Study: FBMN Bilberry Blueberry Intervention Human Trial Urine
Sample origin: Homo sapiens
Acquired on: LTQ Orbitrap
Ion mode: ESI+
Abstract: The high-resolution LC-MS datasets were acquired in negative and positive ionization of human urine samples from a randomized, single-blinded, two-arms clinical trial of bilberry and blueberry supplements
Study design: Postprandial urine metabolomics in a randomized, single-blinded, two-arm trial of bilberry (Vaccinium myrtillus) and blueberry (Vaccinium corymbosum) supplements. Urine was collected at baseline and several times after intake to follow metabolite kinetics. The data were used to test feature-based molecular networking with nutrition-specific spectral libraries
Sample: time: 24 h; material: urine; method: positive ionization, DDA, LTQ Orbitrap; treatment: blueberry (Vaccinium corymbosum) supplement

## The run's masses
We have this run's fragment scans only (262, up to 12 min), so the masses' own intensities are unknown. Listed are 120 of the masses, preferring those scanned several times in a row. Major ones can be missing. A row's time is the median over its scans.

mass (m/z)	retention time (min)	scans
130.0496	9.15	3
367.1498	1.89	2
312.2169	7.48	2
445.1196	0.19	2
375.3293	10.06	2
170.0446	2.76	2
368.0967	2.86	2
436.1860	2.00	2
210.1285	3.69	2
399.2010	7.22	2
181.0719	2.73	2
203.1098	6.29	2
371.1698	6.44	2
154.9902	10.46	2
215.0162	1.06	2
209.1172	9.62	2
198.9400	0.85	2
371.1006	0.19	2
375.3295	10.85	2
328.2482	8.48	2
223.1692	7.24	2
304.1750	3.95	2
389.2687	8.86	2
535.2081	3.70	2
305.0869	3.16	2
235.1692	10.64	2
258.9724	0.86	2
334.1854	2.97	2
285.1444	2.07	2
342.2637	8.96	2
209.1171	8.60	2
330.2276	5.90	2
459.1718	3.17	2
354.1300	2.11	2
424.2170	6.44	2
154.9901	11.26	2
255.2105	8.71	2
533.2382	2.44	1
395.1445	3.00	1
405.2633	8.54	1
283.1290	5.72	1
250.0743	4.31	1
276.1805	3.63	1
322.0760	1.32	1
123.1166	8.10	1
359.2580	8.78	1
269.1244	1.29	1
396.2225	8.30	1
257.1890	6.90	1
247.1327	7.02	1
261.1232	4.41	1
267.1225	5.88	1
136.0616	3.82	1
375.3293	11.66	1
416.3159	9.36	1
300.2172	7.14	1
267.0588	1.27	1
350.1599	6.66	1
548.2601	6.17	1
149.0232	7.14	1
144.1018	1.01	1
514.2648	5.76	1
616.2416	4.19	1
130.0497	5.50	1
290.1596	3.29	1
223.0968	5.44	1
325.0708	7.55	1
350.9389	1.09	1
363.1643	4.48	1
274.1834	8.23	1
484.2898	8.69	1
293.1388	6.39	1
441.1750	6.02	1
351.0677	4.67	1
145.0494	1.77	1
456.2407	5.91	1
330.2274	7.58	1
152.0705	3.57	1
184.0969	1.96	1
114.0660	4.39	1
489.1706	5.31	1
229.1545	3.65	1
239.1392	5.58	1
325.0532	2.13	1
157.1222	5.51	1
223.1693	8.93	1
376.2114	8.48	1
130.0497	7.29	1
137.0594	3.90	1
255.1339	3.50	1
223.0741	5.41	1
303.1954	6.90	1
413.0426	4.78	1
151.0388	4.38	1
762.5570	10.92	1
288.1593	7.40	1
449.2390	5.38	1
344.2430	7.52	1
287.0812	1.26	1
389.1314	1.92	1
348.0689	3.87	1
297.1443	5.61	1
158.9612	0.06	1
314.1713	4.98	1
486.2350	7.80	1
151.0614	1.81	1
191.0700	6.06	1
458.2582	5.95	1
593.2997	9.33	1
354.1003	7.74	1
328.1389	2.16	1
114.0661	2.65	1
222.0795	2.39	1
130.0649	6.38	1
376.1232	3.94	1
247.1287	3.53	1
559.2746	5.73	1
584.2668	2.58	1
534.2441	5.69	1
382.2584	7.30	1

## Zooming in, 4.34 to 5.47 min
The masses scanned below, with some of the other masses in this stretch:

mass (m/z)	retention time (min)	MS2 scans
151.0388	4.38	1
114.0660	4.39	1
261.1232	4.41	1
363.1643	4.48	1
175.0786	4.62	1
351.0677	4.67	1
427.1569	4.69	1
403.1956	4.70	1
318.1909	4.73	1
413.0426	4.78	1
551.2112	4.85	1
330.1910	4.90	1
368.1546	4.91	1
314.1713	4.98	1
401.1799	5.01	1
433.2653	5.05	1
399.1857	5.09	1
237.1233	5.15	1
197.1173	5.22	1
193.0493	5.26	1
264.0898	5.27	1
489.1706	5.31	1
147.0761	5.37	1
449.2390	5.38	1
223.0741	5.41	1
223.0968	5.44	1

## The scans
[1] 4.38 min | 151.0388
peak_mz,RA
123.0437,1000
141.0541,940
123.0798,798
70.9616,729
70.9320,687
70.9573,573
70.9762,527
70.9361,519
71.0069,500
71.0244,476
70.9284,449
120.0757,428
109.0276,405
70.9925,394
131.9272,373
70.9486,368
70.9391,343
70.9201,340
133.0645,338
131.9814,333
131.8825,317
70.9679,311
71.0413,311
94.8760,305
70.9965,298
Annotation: Ion formula C8H7O3+; adduct and structure open. Much of the strong signal is not assigned to this ion.

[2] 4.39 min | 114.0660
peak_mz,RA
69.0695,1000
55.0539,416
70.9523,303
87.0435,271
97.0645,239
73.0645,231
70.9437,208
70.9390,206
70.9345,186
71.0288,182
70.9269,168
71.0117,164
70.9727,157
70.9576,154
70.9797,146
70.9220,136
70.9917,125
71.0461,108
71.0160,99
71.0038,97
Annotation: Tentative composition C4H8N3O+. This spectrum alone may not be enough to confirm it. Much of the strong signal is not assigned to this ion.

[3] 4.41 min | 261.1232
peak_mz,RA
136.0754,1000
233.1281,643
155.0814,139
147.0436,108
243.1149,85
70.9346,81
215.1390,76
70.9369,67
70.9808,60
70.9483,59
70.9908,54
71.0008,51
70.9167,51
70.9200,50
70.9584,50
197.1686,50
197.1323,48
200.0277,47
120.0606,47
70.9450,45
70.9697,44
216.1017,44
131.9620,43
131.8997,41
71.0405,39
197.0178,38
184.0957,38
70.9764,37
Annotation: Likely formula C14H16N2O3 ([M+H]+, ion C14H17N2O3+). (p = 0.90).
Peaks: 136.0754: C8H10NO+ | 147.0436: C9H7O2+ | 155.0814: C7H11N2O2+ | 216.1017: C13H14NO2+ (loss of CH3NO) | 233.1281: C13H17N2O2+ (loss of CO)

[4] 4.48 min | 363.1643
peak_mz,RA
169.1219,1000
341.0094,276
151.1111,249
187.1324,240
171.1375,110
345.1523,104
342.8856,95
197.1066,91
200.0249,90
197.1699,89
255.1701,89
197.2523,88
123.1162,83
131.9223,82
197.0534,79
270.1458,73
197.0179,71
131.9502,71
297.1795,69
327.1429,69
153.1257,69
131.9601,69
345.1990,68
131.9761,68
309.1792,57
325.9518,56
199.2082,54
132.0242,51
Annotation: Likely formula C16H26O9 ([M+H]+, ion C16H27O9+). (p = 0.73).
Peaks: 123.1162: C9H15+ | 151.1111: C10H15O+ | 169.1219: C10H17O2+ | 171.1375: C10H19O2+ | 187.1324: C10H19O3+ | 327.1429: C16H23O7+ (loss of 2 H2O)

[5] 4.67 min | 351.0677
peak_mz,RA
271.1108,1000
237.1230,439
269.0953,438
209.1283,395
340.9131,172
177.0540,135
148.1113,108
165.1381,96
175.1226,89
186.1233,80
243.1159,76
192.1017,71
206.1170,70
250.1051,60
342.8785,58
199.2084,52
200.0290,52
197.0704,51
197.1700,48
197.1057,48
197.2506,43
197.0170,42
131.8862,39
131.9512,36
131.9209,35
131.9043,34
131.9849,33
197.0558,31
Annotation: Precursor loses SO3 to 271.1108. Ranked ion formulas (unconfirmed): C12H19N2O6S2+ 0.50. If right, neutral C12H18N2O6S2, [M+H]+. If C12H19N2O6S2+: assigned ions: 271.1108 C12H19N2O3S+, 269.0953 C12H17N2O3S+, 243.1159 C11H19N2O2S+, 237.1230 C12H17N2O3+, 209.1283 C11H17N2O2+, 192.1017 C11H14NO2+, 177.0540 C10H9O3+, 175.1226 C11H15N2+, 165.1381 C10H17N2+, 148.1113 C10H14N+. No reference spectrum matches.

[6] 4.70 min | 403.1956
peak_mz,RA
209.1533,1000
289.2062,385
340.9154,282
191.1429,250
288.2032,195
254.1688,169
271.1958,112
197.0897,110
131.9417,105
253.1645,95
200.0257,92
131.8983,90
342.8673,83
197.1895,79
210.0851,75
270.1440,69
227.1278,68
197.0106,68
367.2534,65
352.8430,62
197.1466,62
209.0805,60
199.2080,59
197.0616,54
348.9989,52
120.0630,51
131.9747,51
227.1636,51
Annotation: Tentative composition C19H31O9+.

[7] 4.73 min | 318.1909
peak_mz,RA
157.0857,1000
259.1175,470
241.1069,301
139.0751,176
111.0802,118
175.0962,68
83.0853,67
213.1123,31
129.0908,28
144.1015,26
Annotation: Ion formula C15H28NO6+; adduct and structure open. (p = 1.00). Likely class: Fatty Acyls.
Peaks: 83.0853: C6H11+ | 111.0802: C7H11O+ | 139.0751: C8H11O2+ | 157.0857: C8H13O3+ | 175.0962: C8H15O4+ | 241.1069: C12H17O5+ | 259.1175: C12H19O6+ (loss of C3H9N)

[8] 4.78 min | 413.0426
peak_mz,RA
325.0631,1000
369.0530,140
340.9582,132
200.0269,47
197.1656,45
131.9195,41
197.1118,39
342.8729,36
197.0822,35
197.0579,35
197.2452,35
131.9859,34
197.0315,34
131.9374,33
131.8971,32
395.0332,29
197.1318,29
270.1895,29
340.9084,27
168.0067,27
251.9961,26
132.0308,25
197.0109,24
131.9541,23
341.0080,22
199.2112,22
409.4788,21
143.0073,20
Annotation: Tentative composition C14H14ClN6O5S+. (p = 0.57).
Peaks: 325.0631: C12H14ClN6OS+ (loss of C2O4) | 369.0530: C13H14ClN6O3S+ (loss of CO2)

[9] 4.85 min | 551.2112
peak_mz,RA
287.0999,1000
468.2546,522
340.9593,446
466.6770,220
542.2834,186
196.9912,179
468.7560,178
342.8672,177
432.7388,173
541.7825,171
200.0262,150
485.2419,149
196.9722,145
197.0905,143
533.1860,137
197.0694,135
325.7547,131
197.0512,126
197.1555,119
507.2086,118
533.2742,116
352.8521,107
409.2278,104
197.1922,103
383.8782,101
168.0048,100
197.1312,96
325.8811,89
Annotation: Ion formula C26H32N4NaO8+; adduct and structure open. This ion alone may not settle the call. Much of the strong signal is not assigned to this ion.

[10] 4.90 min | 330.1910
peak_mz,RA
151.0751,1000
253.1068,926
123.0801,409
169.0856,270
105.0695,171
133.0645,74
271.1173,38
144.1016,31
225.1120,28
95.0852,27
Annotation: Ion formula C16H28NO6+; adduct and structure open. (p = 1.00). Likely class: Fatty Acyls.
Peaks: 105.0695: C8H9+ | 123.0801: C8H11O+ | 133.0645: C9H9O+ | 151.0751: C9H11O2+ | 169.0856: C9H13O3+ | 253.1068: C13H17O5+

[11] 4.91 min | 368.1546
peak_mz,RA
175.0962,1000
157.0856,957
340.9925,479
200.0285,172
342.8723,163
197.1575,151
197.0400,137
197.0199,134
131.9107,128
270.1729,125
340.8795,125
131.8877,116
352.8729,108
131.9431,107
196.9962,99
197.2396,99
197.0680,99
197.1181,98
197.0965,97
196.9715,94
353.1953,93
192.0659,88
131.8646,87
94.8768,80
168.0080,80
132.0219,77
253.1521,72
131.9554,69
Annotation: Tentative composition C14H26NO10+. (p = 0.78).
Peaks: 157.0856: C8H13O3+ | 175.0962: C8H15O4+ | 192.0659: C10H10NO3+

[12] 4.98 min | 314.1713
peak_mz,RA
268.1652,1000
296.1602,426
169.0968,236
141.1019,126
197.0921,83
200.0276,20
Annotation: Likely formula C14H23N3O5 ([M+H]+, ion C14H24N3O5+). (p = 0.99). Likely class: Carboxylic acids and derivatives.
Peaks: 141.1019: C7H13N2O+ | 169.0968: C8H13N2O2+ | 197.0921: C9H13N2O3+ | 268.1652: C13H22N3O3+ (loss of CH2O2) | 296.1602: C14H22N3O4+ (loss of H2O)
Possible structures for C14H23N3O5 [M+H]+ (probability): CCC1(CC)NC(=O)N(CC(=O)NC(C(=O)O)C(C)C)C1=O: 13% | other: 87%

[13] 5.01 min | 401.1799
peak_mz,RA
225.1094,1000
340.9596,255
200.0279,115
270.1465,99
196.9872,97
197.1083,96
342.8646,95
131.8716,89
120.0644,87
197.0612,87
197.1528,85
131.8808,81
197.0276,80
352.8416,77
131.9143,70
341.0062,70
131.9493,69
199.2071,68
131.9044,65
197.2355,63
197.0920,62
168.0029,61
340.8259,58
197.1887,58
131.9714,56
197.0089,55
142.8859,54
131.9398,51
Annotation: Tentative composition C19H29O9+. A better scan would help confirm this. Much of the strong signal is not assigned to this ion.

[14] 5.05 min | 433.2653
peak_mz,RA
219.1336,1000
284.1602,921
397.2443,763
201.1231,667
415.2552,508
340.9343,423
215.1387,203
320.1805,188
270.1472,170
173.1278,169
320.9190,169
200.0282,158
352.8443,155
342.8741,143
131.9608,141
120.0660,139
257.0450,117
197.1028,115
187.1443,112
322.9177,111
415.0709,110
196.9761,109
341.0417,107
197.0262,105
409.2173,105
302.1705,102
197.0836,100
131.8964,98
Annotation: Likely formula C19H36N4O7 ([M+H]+, ion C19H37N4O7+). (p = 0.88). Likely class: Polypeptides.
Peaks: 120.0660: C4H10NO3+ | 173.1278: C8H17N2O2+ | 187.1443: C9H19N2O2+ | 197.0836: C13H11NO+• | 197.1028: C8H13N4O2+ | 201.1231: C9H17N2O3+ | 215.1387: C10H19N2O3+ | 219.1336: C9H19N2O4+ | 270.1472: C17H20NO2+ | 284.1602: C13H22N3O4+ | 302.1705: C13H24N3O5+ | 320.1805: C13H26N3O6+ | 397.2443: C19H33N4O5+ (loss of 2 H2O) | 415.2552: C19H35N4O6+ (loss of H2O)

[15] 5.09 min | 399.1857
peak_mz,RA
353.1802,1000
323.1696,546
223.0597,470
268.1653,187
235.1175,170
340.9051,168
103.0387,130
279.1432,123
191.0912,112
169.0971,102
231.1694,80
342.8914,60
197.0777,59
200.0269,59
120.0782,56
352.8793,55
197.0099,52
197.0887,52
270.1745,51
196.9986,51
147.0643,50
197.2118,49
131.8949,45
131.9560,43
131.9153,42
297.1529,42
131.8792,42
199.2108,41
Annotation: Precursor loses CH2O2 to 353.1802. No formula scored well. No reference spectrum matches.

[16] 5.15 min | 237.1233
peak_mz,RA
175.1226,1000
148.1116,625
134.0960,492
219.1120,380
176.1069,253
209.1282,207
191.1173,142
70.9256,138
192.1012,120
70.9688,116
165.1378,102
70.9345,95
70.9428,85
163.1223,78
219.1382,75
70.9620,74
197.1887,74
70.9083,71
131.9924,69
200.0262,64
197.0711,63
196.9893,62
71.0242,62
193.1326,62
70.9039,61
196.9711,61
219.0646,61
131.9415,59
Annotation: Likely formula C12H16N2O3 ([M+H]+, ion C12H17N2O3+). (p = 0.84).
Peaks: 71.0242: C2H3N2O+ | 134.0960: C9H12N+ | 148.1116: C10H14N+ (loss of C2H3NO3) | 163.1223: C10H15N2+ (loss of C2H2O3) | 165.1378: C10H17N2+ (loss of C2O3) | 175.1226: C11H15N2+ (loss of CH2O3) | 176.1069: C11H14NO+ (loss of CH3NO2) | 191.1173: C11H15N2O+ (loss of CH2O2) | 192.1012: C11H14NO2+ (loss of CH3NO) | 193.1326: C11H17N2O+ (loss of CO2) | 209.1282: C11H17N2O2+ (loss of CO) | 219.1120: C12H15N2O2+ (loss of H2O)

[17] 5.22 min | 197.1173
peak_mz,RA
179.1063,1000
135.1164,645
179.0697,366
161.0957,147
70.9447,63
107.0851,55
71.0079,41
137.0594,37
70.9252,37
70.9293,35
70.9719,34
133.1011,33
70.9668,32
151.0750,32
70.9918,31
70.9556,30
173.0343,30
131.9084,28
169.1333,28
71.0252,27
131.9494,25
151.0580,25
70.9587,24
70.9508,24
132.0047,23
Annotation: Likely Loliolide, CC1(C)CC(O)CC2(C)OC(=O)C=C12 (C11H16O3, [M+H]+). (p = 0.82). Likely class: Benzofurans.
Peaks: 107.0851: C8H11+ (loss of C3H6O3) | 135.1164: C10H15+ (loss of CH2O3) | 161.0957: C11H13O+ (loss of 2 H2O) | 179.1063: C11H15O2+ (loss of H2O)
Possible structures for C11H16O3 [M+H]+ (probability): Loliolide, CC1(C)CC(O)CC2(C)OC(=O)C=C12: 82% | other: 18%

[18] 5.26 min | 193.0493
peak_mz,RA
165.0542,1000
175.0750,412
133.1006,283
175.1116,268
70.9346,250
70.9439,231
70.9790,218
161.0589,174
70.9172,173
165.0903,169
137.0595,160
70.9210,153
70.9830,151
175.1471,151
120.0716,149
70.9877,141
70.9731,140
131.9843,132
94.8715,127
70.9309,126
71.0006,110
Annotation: Tentative composition C10H9O4+. Much of the strong signal is not assigned to this ion.

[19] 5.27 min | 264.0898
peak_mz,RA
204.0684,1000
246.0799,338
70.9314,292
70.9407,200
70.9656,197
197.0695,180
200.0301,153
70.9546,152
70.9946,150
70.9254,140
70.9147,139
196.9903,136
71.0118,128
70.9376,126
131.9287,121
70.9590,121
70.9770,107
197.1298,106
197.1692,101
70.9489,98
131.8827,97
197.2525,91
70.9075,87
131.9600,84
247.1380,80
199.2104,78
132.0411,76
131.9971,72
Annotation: Likely formula C10H17NO5S ([M+H]+, ion C10H18NO5S+). Much of the strong signal is not assigned to this ion.

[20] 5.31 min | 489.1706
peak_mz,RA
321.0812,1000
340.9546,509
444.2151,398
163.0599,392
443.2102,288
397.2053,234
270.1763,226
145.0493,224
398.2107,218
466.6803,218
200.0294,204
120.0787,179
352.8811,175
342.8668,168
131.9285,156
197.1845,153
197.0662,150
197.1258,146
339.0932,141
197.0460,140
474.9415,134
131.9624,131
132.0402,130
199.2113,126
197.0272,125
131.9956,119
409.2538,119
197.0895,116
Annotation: No formula scored well. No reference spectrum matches.

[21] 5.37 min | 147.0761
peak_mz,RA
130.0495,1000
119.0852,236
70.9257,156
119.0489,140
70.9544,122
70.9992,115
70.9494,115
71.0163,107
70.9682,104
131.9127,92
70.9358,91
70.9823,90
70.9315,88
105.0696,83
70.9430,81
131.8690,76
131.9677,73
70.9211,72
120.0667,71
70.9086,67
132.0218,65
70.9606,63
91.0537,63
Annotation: Likely Glutamine, NC(=O)CCC(N)C(=O)O (C5H10N2O3, [M+H]+). (p = 0.84).
Peaks: 130.0495: C5H8NO3+ (loss of NH3)
Possible structures for C5H10N2O3 [M+H]+ (probability): Glutamine, NC(=O)CCC(N)C(=O)O: 84% | other: 16%

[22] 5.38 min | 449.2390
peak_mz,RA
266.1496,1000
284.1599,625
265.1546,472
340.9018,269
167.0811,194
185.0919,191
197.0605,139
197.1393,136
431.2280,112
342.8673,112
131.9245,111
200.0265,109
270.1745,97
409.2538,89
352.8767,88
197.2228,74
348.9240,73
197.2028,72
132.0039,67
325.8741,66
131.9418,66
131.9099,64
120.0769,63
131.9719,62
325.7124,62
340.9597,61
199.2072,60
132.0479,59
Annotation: Ion formula C22H33N4O6+; adduct and structure open. (p = 0.98).
Peaks: 120.0769: C3H10N3O2+ | 167.0811: C8H11N2O2+ | 185.0919: C8H13N2O3+ | 197.1393: C9H17N4O+ | 265.1546: C14H21N2O3+ | 266.1496: C13H20N3O3+ | 284.1599: C13H22N3O4+ | 431.2280: C22H31N4O5+ (loss of H2O)

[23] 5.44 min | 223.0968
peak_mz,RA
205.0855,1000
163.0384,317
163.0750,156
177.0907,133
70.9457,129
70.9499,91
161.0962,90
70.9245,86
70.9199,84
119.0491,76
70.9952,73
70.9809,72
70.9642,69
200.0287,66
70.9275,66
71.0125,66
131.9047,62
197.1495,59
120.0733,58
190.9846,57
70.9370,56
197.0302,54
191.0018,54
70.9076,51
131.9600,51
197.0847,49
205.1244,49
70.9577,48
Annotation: Ion formula C12H15O4+; adduct and structure open. (p = 0.99).
Peaks: 71.0125: C3H3O2+ | 119.0491: C8H7O+ | 161.0962: C11H13O+ (loss of CH2O3) | 163.0384: C9H7O3+ (loss of C3H8O) | 163.0750: C10H11O2+ (loss of C2H4O2) | 177.0907: C11H13O2+ (loss of CH2O2) | 205.0855: C12H13O3+ (loss of H2O)

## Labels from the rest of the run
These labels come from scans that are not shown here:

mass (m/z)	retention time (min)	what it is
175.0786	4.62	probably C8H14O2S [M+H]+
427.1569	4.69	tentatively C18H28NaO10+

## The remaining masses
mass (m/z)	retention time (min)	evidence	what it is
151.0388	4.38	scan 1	probably C8H7O3+ (the spectrum may be mixed)
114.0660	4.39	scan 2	tentatively C4H8N3O+ (the spectrum may be mixed)
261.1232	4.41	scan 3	probably C14H16N2O3 [M+H]+
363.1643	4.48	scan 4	probably C16H26O9 [M+H]+
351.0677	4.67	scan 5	unknown
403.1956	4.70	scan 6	tentatively C19H31O9+
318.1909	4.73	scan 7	C15H28NO6+
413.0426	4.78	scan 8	tentatively C14H14ClN6O5S+
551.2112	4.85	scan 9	probably C26H32N4NaO8+ (the spectrum may be mixed)
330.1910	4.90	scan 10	C16H28NO6+
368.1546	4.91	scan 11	tentatively C14H26NO10+
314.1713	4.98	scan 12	probably C14H23N3O5 [M+H]+
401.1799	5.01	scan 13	tentatively C19H29O9+ (the spectrum may be mixed)
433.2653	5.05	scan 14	probably C19H36N4O7 [M+H]+
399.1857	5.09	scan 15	unknown
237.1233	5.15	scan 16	probably C12H16N2O3 [M+H]+
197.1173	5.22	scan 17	likely Loliolide, C11H16O3 [M+H]+
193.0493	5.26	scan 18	tentatively C10H9O4+ (the spectrum may be mixed)
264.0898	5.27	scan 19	probably C10H17NO5S [M+H]+ (the spectrum may be mixed)
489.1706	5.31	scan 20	unknown
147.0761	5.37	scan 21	likely Glutamine, C5H10N2O3 [M+H]+
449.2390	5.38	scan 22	C22H33N4O6+
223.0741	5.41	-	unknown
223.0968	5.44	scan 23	C12H15O4+